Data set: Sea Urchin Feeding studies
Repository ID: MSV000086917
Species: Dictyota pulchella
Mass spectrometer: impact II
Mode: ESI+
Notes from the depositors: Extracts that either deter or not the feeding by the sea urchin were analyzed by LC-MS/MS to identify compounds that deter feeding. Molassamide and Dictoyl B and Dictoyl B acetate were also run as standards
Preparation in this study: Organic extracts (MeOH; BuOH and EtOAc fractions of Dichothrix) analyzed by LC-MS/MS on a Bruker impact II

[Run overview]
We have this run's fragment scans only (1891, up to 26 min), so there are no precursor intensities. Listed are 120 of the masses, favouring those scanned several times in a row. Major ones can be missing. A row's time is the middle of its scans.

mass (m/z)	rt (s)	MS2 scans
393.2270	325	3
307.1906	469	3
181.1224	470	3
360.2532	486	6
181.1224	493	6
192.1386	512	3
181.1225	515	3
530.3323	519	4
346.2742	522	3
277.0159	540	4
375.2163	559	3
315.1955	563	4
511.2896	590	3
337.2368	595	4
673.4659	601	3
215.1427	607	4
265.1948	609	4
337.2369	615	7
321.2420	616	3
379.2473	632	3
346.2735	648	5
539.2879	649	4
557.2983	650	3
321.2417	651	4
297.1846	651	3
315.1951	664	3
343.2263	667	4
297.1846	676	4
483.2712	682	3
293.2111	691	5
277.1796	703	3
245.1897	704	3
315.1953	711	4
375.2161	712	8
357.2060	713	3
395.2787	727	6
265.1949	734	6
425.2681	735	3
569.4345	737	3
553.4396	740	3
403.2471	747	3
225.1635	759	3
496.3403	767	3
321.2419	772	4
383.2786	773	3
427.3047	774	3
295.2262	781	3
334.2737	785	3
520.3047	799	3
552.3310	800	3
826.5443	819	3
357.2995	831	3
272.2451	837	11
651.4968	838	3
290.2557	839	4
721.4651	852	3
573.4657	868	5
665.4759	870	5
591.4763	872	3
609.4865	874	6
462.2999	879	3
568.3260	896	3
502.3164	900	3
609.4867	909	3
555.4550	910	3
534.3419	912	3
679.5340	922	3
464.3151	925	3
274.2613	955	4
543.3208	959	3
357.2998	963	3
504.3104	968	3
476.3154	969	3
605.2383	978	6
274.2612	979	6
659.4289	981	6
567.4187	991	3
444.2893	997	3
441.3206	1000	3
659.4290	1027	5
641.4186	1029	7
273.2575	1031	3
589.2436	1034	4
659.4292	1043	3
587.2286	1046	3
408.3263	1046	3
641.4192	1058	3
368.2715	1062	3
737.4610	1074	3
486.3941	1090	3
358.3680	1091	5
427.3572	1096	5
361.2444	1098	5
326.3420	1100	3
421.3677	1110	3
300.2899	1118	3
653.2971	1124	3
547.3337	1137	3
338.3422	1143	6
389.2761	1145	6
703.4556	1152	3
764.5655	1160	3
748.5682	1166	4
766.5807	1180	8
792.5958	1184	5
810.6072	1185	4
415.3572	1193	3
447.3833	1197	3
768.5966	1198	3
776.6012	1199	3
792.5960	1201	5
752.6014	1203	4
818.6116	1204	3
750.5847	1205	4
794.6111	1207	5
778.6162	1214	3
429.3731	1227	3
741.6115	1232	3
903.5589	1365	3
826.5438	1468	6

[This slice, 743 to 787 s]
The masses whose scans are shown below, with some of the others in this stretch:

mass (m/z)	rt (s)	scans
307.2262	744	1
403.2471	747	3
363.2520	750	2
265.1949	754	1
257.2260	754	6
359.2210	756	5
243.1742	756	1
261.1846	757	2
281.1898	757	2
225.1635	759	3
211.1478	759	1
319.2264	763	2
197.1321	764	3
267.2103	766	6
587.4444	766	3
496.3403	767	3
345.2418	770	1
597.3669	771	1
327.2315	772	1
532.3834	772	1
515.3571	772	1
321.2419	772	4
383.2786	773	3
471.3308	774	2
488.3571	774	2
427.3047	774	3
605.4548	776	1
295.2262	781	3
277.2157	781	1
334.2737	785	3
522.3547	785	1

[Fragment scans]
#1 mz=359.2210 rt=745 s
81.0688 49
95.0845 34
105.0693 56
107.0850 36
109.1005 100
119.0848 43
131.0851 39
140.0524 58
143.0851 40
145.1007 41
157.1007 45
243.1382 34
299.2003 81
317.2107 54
The ion is C22H31O4+. (p = 1.00).
Fragment ions:
  m/z 81.0688 C6H9+
  m/z 95.0845 C7H11+
  m/z 105.0693 C8H9+
  m/z 107.0850 C8H11+
  m/z 109.1005 C8H13+
  m/z 119.0848 C9H11+
  m/z 143.0851 C11H11+
  m/z 243.1382 C16H19O2+
  m/z 299.2003 C20H27O2+
  m/z 317.2107 C20H29O3+

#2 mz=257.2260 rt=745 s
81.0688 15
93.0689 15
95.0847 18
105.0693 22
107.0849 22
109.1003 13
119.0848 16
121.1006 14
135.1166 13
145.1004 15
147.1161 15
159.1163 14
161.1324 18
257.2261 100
The ion is C19H29+. (p = 1.00).
Fragment ions:
  m/z 81.0688 C6H9+
  m/z 93.0689 C7H9+
  m/z 95.0847 C7H11+
  m/z 105.0693 C8H9+
  m/z 107.0849 C8H11+
  m/z 109.1003 C8H13+
  m/z 119.0848 C9H11+
  m/z 161.1324 C12H17+
  m/z 257.2261 precursor

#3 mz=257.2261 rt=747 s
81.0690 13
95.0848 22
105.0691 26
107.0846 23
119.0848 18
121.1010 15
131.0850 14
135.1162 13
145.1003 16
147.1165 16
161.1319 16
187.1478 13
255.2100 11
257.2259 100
The ion is C19H29+. (p = 1.00).
Fragment ions:
  m/z 81.0690 C6H9+
  m/z 95.0848 C7H11+
  m/z 105.0691 C8H9+
  m/z 107.0846 C8H11+
  m/z 119.0848 C9H11+
  m/z 161.1319 C12H17+
  m/z 187.1478 C14H19+
  m/z 257.2259 precursor

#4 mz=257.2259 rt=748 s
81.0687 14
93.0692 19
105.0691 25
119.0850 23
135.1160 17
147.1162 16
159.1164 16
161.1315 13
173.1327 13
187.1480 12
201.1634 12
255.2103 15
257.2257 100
The ion is C19H29+. (p = 0.98).
Fragment ions:
  m/z 81.0687 C6H9+
  m/z 93.0692 C7H9+
  m/z 105.0691 C8H9+
  m/z 119.0850 C9H11+
  m/z 161.1315 C12H17+
  m/z 187.1480 C14H19+
  m/z 201.1634 C15H21+
  m/z 257.2257 precursor

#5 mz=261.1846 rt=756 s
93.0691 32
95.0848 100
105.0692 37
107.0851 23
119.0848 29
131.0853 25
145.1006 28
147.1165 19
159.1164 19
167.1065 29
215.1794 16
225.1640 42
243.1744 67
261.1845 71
The ion is C17H25O2+. (p = 0.98).
Fragment ions:
  m/z 93.0691 C7H9+
  m/z 95.0848 C7H11+
  m/z 105.0692 C8H9+
  m/z 107.0851 C8H11+
  m/z 119.0848 C9H11+
  m/z 167.1065 C10H15O2+
  m/z 215.1794 C16H23+
  m/z 225.1640 C17H21+
  m/z 243.1744 C17H23O+
  m/z 261.1845 precursor

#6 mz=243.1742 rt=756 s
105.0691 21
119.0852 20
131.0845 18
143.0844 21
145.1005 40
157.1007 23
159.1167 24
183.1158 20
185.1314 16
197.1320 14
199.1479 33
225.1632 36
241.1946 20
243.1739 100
The ion is C17H23O+. (p = 1.00).
Fragment ions:
  m/z 105.0691 C8H9+
  m/z 119.0852 C9H11+
  m/z 143.0844 C11H11+
  m/z 199.1479 C15H19+
  m/z 225.1632 C17H21+
  m/z 243.1739 precursor

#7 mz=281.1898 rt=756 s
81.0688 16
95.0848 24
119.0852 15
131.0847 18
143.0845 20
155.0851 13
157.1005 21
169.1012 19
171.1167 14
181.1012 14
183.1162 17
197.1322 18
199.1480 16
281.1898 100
The ion is C20H25O+. (p = 1.00).
Fragment ions:
  m/z 81.0688 C6H9+
  m/z 95.0848 C7H11+
  m/z 119.0852 C9H11+
  m/z 143.0845 C11H11+
  m/z 155.0851 C12H11+
  m/z 181.1012 C14H13+
  m/z 199.1480 C15H19+
  m/z 281.1898 precursor

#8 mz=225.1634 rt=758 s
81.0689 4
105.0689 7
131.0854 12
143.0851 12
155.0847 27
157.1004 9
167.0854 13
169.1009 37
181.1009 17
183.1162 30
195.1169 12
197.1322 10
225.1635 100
The ion is C17H21+. (p = 1.00).
Fragment ions:
  m/z 81.0689 C6H9+
  m/z 105.0689 C8H9+
  m/z 143.0851 C11H11+
  m/z 155.0847 C12H11+
  m/z 167.0854 C13H11+
  m/z 181.1009 C14H13+
  m/z 195.1169 C15H15+
  m/z 225.1635 precursor

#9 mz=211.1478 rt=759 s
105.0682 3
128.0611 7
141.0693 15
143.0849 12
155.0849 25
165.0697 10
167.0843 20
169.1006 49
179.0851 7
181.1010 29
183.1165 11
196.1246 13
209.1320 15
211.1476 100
The ion is C16H19+. (p = 0.97).
Fragment ions:
  m/z 128.0611 C10H8+•
  m/z 141.0693 C11H9+
  m/z 143.0849 C11H11+
  m/z 155.0849 C12H11+
  m/z 167.0843 C13H11+
  m/z 181.1010 C14H13+
  m/z 196.1246 C15H16+•

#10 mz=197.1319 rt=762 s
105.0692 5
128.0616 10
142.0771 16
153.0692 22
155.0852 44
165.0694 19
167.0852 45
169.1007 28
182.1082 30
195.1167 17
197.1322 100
The ion is C15H17+. (p = 0.99).
Fragment ions:
  m/z 105.0692 C8H9+
  m/z 128.0616 C10H8+•
  m/z 142.0771 C11H10+•
  m/z 153.0692 C12H9+
  m/z 155.0852 C12H11+
  m/z 167.0852 C13H11+
  m/z 182.1082 C14H14+•

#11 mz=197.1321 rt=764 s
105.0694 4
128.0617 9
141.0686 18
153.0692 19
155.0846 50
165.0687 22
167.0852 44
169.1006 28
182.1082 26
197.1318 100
The ion is C15H17+. (p = 0.99).
Fragment ions:
  m/z 105.0694 C8H9+
  m/z 128.0617 C10H8+•
  m/z 141.0686 C11H9+
  m/z 153.0692 C12H9+
  m/z 155.0846 C12H11+
  m/z 167.0852 C13H11+
  m/z 182.1082 C14H14+•

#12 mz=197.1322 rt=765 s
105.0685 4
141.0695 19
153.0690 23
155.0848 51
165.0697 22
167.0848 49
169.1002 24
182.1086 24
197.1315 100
The ion is C15H17+. (p = 0.99).
Fragment ions:
  m/z 141.0695 C11H9+
  m/z 153.0690 C12H9+
  m/z 155.0848 C12H11+
  m/z 167.0848 C13H11+
  m/z 182.1086 C14H14+•

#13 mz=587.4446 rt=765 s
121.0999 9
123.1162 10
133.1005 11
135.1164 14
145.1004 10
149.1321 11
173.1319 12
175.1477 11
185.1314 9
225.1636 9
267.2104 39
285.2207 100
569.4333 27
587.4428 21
Ion formula probably C40H59O3+. This ion alone may not settle the call. (p = 0.84).
Fragment ions:
  m/z 123.1162 C9H15+
  m/z 149.1321 C11H17+
  m/z 175.1477 C13H19+
  m/z 225.1636 C17H21+
  m/z 267.2104 C20H27+
  m/z 285.2207 C20H29O+
  m/z 569.4333 C40H57O2+
  m/z 587.4428 precursor

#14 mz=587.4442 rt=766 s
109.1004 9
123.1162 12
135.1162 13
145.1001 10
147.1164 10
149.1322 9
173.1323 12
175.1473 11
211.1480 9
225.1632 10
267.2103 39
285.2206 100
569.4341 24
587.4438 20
Ion formula probably C40H59O3+. This ion alone may not settle the call. (p = 0.81).
Fragment ions:
  m/z 109.1004 C8H13+
  m/z 123.1162 C9H15+
  m/z 149.1322 C11H17+
  m/z 175.1473 C13H19+
  m/z 225.1632 C17H21+
  m/z 267.2103 C20H27+
  m/z 285.2206 C20H29O+
  m/z 569.4341 C40H57O2+
  m/z 587.4438 precursor

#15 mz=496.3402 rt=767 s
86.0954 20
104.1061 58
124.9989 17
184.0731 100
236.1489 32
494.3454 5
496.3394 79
[M+H]+ of LPC 16:0, C24H50NO7P (rule-based lipid annotation).
Fragment ions:
  m/z 86.0954 C5H12N+
  m/z 104.1061 C5H14NO+
  m/z 124.9989 C2H6O4P+
  m/z 184.0731 C5H15NO4P+
  m/z 496.3394 precursor

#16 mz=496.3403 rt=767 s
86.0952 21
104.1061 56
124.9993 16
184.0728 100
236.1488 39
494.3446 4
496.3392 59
Lipid: LPC 16:0 (C24H50NO7P, [M+H]+). Branching and the place of the chain on the backbone are not determined.
Fragment ions:
  m/z 86.0952 C5H12N+
  m/z 104.1061 C5H14NO+
  m/z 124.9993 C2H6O4P+
  m/z 184.0728 C5H15NO4P+
  m/z 496.3392 precursor

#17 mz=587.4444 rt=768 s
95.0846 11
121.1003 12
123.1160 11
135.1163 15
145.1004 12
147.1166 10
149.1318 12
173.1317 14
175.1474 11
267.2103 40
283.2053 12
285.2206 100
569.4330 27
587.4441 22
Ion formula probably C40H59O3+. This ion alone may not settle the call. (p = 0.83).
Fragment ions:
  m/z 95.0846 C7H11+
  m/z 123.1160 C9H15+
  m/z 149.1318 C11H17+
  m/z 175.1474 C13H19+
  m/z 267.2103 C20H27+
  m/z 283.2053 C20H27O+
  m/z 285.2206 C20H29O+
  m/z 569.4330 C40H57O2+
  m/z 587.4441 precursor

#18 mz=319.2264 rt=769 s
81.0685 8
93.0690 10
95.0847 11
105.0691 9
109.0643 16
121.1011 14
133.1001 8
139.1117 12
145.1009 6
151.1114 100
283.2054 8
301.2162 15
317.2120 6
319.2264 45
The ion is C20H31O3+. (p = 0.99).
Fragment ions:
  m/z 93.0690 C7H9+
  m/z 95.0847 C7H11+
  m/z 105.0691 C8H9+
  m/z 109.0643 C7H9O+
  m/z 139.1117 C9H15O+
  m/z 151.1114 C10H15O+
  m/z 283.2054 C20H27O+
  m/z 301.2162 C20H29O2+
  m/z 319.2264 precursor

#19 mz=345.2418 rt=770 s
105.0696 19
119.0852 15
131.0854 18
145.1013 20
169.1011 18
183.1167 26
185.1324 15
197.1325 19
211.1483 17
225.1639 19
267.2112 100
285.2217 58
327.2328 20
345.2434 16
The ion is C22H33O3+. (p = 1.00).
Fragment ions:
  m/z 105.0696 C8H9+
  m/z 119.0852 C9H11+
  m/z 225.1639 C17H21+
  m/z 285.2217 C20H29O+
  m/z 345.2434 precursor

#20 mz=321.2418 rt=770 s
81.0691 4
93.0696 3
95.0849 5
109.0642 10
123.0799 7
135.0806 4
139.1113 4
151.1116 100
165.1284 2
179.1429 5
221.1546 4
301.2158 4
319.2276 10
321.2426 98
The ion is C20H33O3+. (p = 1.00).
Candidates for C20H32O3 [M+H]+, with the chance of each:
  11-(3,4-dimethyl-5-propylfuran-2-yl)undec-10-enoic acid, CCCc1oc(C=CCCCCCCCCC(=O)O)c(C)c1C 0.28
  something else 0.72
Fragment ions:
  m/z 95.0849 C7H11+
  m/z 109.0642 C7H9O+
  m/z 123.0799 C8H11O+
  m/z 135.0806 C9H11O+
  m/z 151.1116 C10H15O+
  m/z 179.1429 C12H19O+
  m/z 321.2426 precursor

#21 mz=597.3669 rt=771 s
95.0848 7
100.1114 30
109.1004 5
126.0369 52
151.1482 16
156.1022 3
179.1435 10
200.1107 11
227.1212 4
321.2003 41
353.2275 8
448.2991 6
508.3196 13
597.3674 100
Small ions: 151.1482 C11H19+, 109.1004 C8H13+, 100.1114 C6H14N+, 95.0848 C7H11+.

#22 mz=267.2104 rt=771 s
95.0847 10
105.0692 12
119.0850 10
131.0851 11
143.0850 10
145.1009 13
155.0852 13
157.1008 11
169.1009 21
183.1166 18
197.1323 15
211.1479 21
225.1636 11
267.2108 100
The ion is C20H27+. (p = 1.00).
Fragment ions:
  m/z 95.0847 C7H11+
  m/z 105.0692 C8H9+
  m/z 119.0850 C9H11+
  m/z 143.0850 C11H11+
  m/z 155.0852 C12H11+
  m/z 225.1636 C17H21+
  m/z 267.2108 precursor

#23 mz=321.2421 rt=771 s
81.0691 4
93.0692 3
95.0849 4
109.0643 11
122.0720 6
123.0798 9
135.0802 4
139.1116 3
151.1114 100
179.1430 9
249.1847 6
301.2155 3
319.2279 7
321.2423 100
The ion is C20H33O3+. (p = 0.99).
Fragment ions:
  m/z 95.0849 C7H11+
  m/z 109.0643 C7H9O+
  m/z 123.0798 C8H11O+
  m/z 135.0802 C9H11O+
  m/z 151.1114 C10H15O+
  m/z 179.1430 C12H19O+
  m/z 249.1847 C16H25O2+
  m/z 321.2423 precursor

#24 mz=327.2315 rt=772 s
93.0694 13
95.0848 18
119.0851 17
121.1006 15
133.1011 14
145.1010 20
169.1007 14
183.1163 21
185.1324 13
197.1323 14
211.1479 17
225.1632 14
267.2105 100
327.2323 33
The ion is C22H31O2+. (p = 1.00).
Fragment ions:
  m/z 93.0694 C7H9+
  m/z 95.0848 C7H11+
  m/z 119.0851 C9H11+
  m/z 225.1632 C17H21+
  m/z 267.2105 C20H27+
  m/z 327.2323 precursor

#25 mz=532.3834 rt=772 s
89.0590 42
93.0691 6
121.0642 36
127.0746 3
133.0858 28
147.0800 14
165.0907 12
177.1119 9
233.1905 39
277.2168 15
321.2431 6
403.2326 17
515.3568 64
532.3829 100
Likely CC(C)(C)CC(C)(C)c1ccc(OCCOCCOCCOCCOCCOCCOCCO)cc1 (C28H50O8, [M+NH4]+). (p = 0.74).
Candidates for C28H50O8 [M+NH4]+, with the chance of each:
  CC(C)(C)CC(C)(C)c1ccc(OCCOCCOCCOCCOCCOCCOCCO)cc1 0.74
  CCCCCC(C)(C)c1ccc(OCCOCCOCCOCCOCCOCCOCCO)cc1 0.04
  something else 0.22
Fragment ions:
  m/z 93.0691 C7H9+
  m/z 121.0642 C8H9O+
  m/z 127.0746 C7H11O2+
  m/z 147.0800 C10H11O+
  m/z 165.0907 C10H13O2+
  m/z 403.2326 C20H35O8+ (*c1ccc(OCCOCCOCCOCCOCCOCCOCCO)cc1)
  m/z 515.3568 C28H51O8+
  m/z 532.3829 precursor

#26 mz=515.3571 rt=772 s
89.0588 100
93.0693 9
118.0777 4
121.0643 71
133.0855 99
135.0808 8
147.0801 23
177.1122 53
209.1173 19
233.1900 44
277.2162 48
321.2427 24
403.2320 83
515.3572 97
Appears at about the same time as scan 25, and together they fit one molecule, C28H50O8, as [M+NH4]+ there and [M+H]+ here. [M+H]+ of C28H50O8; best candidate, uncertain: CC(C)(C)CC(C)(C)c1ccc(OCCOCCOCCOCCOCCOCCOCCO)cc1. (p = 0.66).
Candidates for C28H50O8 [M+H]+, with the chance of each:
  CC(C)(C)CC(C)(C)c1ccc(OCCOCCOCCOCCOCCOCCOCCO)cc1 0.66
  something else 0.34
Fragment ions:
  m/z 93.0693 C7H9+
  m/z 121.0643 C8H9O+
  m/z 135.0808 C9H11O+
  m/z 147.0801 C10H11O+
  m/z 209.1173 C12H17O3+
  m/z 233.1900 C16H25O+
  m/z 277.2162 C18H29O2+
  m/z 321.2427 C20H33O3+
  m/z 403.2320 C20H35O8+
  m/z 515.3572 precursor

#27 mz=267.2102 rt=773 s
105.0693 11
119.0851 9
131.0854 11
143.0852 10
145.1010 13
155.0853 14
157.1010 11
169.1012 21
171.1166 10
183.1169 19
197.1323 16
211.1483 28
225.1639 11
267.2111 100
The ion is C20H27+. (p = 1.00).
Fragment ions:
  m/z 105.0693 C8H9+
  m/z 119.0851 C9H11+
  m/z 143.0852 C11H11+
  m/z 155.0853 C12H11+
  m/z 225.1639 C17H21+
  m/z 267.2111 precursor

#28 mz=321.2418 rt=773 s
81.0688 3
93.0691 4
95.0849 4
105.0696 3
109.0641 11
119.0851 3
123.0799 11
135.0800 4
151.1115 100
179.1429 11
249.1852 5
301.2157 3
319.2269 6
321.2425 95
The ion is C20H33O3+. (p = 0.99).
Fragment ions:
  m/z 95.0849 C7H11+
  m/z 109.0641 C7H9O+
  m/z 123.0799 C8H11O+
  m/z 135.0800 C9H11O+
  m/z 151.1115 C10H15O+
  m/z 179.1429 C12H19O+
  m/z 249.1852 C16H25O2+
  m/z 321.2425 precursor

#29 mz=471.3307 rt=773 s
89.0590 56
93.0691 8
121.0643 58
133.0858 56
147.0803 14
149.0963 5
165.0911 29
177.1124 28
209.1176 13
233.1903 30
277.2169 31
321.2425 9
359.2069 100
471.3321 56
Likely CC(C)(C)CC(C)(C)c1ccc(OCCOCCOCCOCCOCCOCCO)cc1 (C26H46O7, [M+H]+). (p = 0.71).
Candidates for C26H46O7 [M+H]+, with the chance of each:
  CC(C)(C)CC(C)(C)c1ccc(OCCOCCOCCOCCOCCOCCO)cc1 0.71
  something else 0.29
Fragment ions:
  m/z 93.0691 C7H9+
  m/z 121.0643 C8H9O+
  m/z 147.0803 C10H11O+
  m/z 149.0963 C10H13O+
  m/z 165.0911 C10H13O2+
  m/z 233.1903 C16H25O+ (*CCOc1ccc(C(C)(C)CC(C)(C)C)cc1)
  m/z 321.2425 C20H33O3+ (*CCOCCOCCOc1ccc(C(C)(C)CC(C)(C)C)cc1)
  m/z 359.2069 C18H31O7+ (*c1ccc(OCCOCCOCCOCCOCCOCCO)cc1)
  m/z 471.3321 precursor

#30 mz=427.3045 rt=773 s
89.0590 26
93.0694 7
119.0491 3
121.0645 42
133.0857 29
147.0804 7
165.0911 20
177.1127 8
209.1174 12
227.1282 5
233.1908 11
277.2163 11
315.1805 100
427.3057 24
Likely CC(C)(C)CC(C)(C)c1ccc(OCCOCCOCCOCCOCCO)cc1 (C24H42O6, [M+H]+). (p = 0.71). Likely class: Benzene and substituted derivatives.
Candidates for C24H42O6 [M+H]+, with the chance of each:
  CC(C)(C)CC(C)(C)c1ccc(OCCOCCOCCOCCOCCO)cc1 0.71
  something else 0.29
Fragment ions:
  m/z 93.0694 C7H9+
  m/z 121.0645 C8H9O+
  m/z 147.0804 C10H11O+
  m/z 165.0911 C10H13O2+
  m/z 209.1174 C12H17O3+
  m/z 277.2163 C18H29O2+ (*CCOCCOc1ccc(C(C)(C)CC(C)(C)C)cc1)
  m/z 315.1805 C16H27O6+ (*c1ccc(OCCOCCOCCOCCOCCO)cc1)
  m/z 427.3057 precursor

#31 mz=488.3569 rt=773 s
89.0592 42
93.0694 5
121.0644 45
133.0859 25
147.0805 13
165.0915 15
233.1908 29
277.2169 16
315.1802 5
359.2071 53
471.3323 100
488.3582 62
Comes out with scan 29, and the two masses fit one molecule, C26H46O7, as [M+H]+ there and [M+NH4]+ here. Likely CC(C)(C)CC(C)(C)c1ccc(OCCOCCOCCOCCOCCOCCO)cc1 (C26H46O7, [M+NH4]+). (p = 0.77). Likely class: Benzene and substituted derivatives.
Candidates for C26H46O7 [M+NH4]+, with the chance of each:
  CC(C)(C)CC(C)(C)c1ccc(OCCOCCOCCOCCOCCOCCO)cc1 0.77
  something else 0.23
Fragment ions:
  m/z 93.0694 C7H9+
  m/z 121.0644 C8H9O+
  m/z 147.0805 C10H11O+
  m/z 165.0915 C10H13O2+
  m/z 315.1802 C16H27O6+
  m/z 471.3323 C26H47O7+
  m/z 488.3582 precursor

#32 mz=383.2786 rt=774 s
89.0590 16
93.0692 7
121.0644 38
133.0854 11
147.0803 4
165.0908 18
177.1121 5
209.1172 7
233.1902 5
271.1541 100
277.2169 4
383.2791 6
Likely Triton X-45(n=4), CC(C)(C)CC(C)(C)c1ccc(OCCOCCOCCOCCO)cc1 (C22H38O5, [M+H]+). (p = 0.75).
Candidates for C22H38O5 [M+H]+, with the chance of each:
  Triton X-45(n=4), CC(C)(C)CC(C)(C)c1ccc(OCCOCCOCCOCCO)cc1 0.75
  something else 0.25
Fragment ions:
  m/z 93.0692 C7H9+
  m/z 121.0644 C8H9O+
  m/z 165.0908 C10H13O2+
  m/z 209.1172 C12H17O3+
  m/z 233.1902 C16H25O+ (*CCOc1ccc(C(C)(C)CC(C)(C)C)cc1)
  m/z 271.1541 C14H23O5+ (*c1ccc(OCCOCCOCCOCCO)cc1)
  m/z 383.2791 precursor

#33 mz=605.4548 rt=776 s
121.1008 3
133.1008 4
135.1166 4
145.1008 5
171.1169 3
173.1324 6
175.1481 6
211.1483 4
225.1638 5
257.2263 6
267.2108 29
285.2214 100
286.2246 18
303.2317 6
The ion is C40H61O4+. (p = 0.91).
Fragment ions:
  m/z 175.1481 C13H19+
  m/z 225.1638 C17H21+
  m/z 257.2263 C19H29+
  m/z 267.2108 C20H27+
  m/z 285.2214 C20H29O+
  m/z 303.2317 C20H31O2+

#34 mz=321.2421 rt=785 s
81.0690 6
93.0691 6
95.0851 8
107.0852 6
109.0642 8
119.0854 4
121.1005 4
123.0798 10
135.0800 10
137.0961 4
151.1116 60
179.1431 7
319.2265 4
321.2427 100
The ion is C20H33O3+. (p = 1.00).
Candidates for C20H32O3 [M+H]+, with the chance of each:
  11-(3,4-dimethyl-5-propylfuran-2-yl)undec-10-enoic acid, CCCc1oc(C=CCCCCCCCCC(=O)O)c(C)c1C 0.28
  something else 0.72
Fragment ions:
  m/z 81.0690 C6H9+
  m/z 93.0691 C7H9+
  m/z 95.0851 C7H11+
  m/z 107.0852 C8H11+
  m/z 109.0642 C7H9O+
  m/z 119.0854 C9H11+
  m/z 123.0798 C8H11O+
  m/z 135.0800 C9H11O+
  m/z 137.0961 C9H13O+
  m/z 151.1116 C10H15O+
  m/z 179.1431 C12H19O+
  m/z 321.2427 precursor

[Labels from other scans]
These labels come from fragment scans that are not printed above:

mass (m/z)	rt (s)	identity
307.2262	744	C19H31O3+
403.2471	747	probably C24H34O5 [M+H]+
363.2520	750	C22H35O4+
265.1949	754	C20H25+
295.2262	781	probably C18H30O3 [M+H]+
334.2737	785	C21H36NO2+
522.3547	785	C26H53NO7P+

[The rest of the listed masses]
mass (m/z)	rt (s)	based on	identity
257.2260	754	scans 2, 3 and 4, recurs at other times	C19H29+ (perhaps background, or a peak's tail)
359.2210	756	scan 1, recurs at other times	C22H31O4+ (perhaps background, or a peak's tail)
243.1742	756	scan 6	C17H23O+
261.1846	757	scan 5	C17H25O2+
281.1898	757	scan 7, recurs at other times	C20H25O+ (perhaps background, or a peak's tail)
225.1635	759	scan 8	C17H21+
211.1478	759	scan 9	C16H19+
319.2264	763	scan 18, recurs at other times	C20H31O3+ (perhaps background, or a peak's tail)
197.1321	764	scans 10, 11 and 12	C15H17+
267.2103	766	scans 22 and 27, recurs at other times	C20H27+ (perhaps background, or a peak's tail)
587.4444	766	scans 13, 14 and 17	tentatively C40H59O3+
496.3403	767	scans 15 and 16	LPC 16:0, C24H50NO7P [M+H]+
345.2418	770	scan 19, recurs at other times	C22H33O3+ (perhaps background, or a peak's tail)
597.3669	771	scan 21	unassigned
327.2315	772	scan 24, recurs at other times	C22H31O2+ (perhaps background, or a peak's tail)
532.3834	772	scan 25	likely CC(C)(C)CC(C)(C)c1ccc(OCCOCCOCCOCCOCCOCCOCCO)cc1, C28H50O8 [M+NH4]+, usually a lab contaminant
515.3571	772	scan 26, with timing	probably [M+H]+ of the molecule that gives 532.3834 (C28H50O8), usually a lab contaminant
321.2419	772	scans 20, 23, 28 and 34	C20H33O3+
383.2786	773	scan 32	likely Triton X-45(n=4), C22H38O5 [M+H]+, usually a lab contaminant
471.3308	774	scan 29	likely CC(C)(C)CC(C)(C)c1ccc(OCCOCCOCCOCCOCCOCCO)cc1, C26H46O7 [M+H]+, usually a lab contaminant
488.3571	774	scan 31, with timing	probably [M+NH4]+ of the molecule that gives 471.3308 (C26H46O7), usually a lab contaminant
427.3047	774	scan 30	likely CC(C)(C)CC(C)(C)c1ccc(OCCOCCOCCOCCOCCO)cc1, C24H42O6 [M+H]+, usually a lab contaminant
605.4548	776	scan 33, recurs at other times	C40H61O4+ (perhaps background, or a peak's tail)
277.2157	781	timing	probably [M+H-H2O]+ of the molecule that gives 295.2262 (C18H30O3)

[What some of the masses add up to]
- At 772 s, 2 masses probably come from one molecule, likely CC(C)(C)CC(C)(C)c1ccc(OCCOCCOCCOCCOCCOCCOCCO)cc1 (C28H50O8), usually a lab contaminant: 532.3834 [M+NH4]+ and 515.3571 [M+H]+.
- At 774 s, 2 masses probably come from one molecule, likely CC(C)(C)CC(C)(C)c1ccc(OCCOCCOCCOCCOCCOCCO)cc1 (C26H46O7), usually a lab contaminant: 471.3308 [M+H]+ and 488.3571 [M+NH4]+.
- At 781 s, 2 masses probably come from one molecule, C18H30O3: 295.2262 [M+H]+ and 277.2157 [M+H-H2O]+.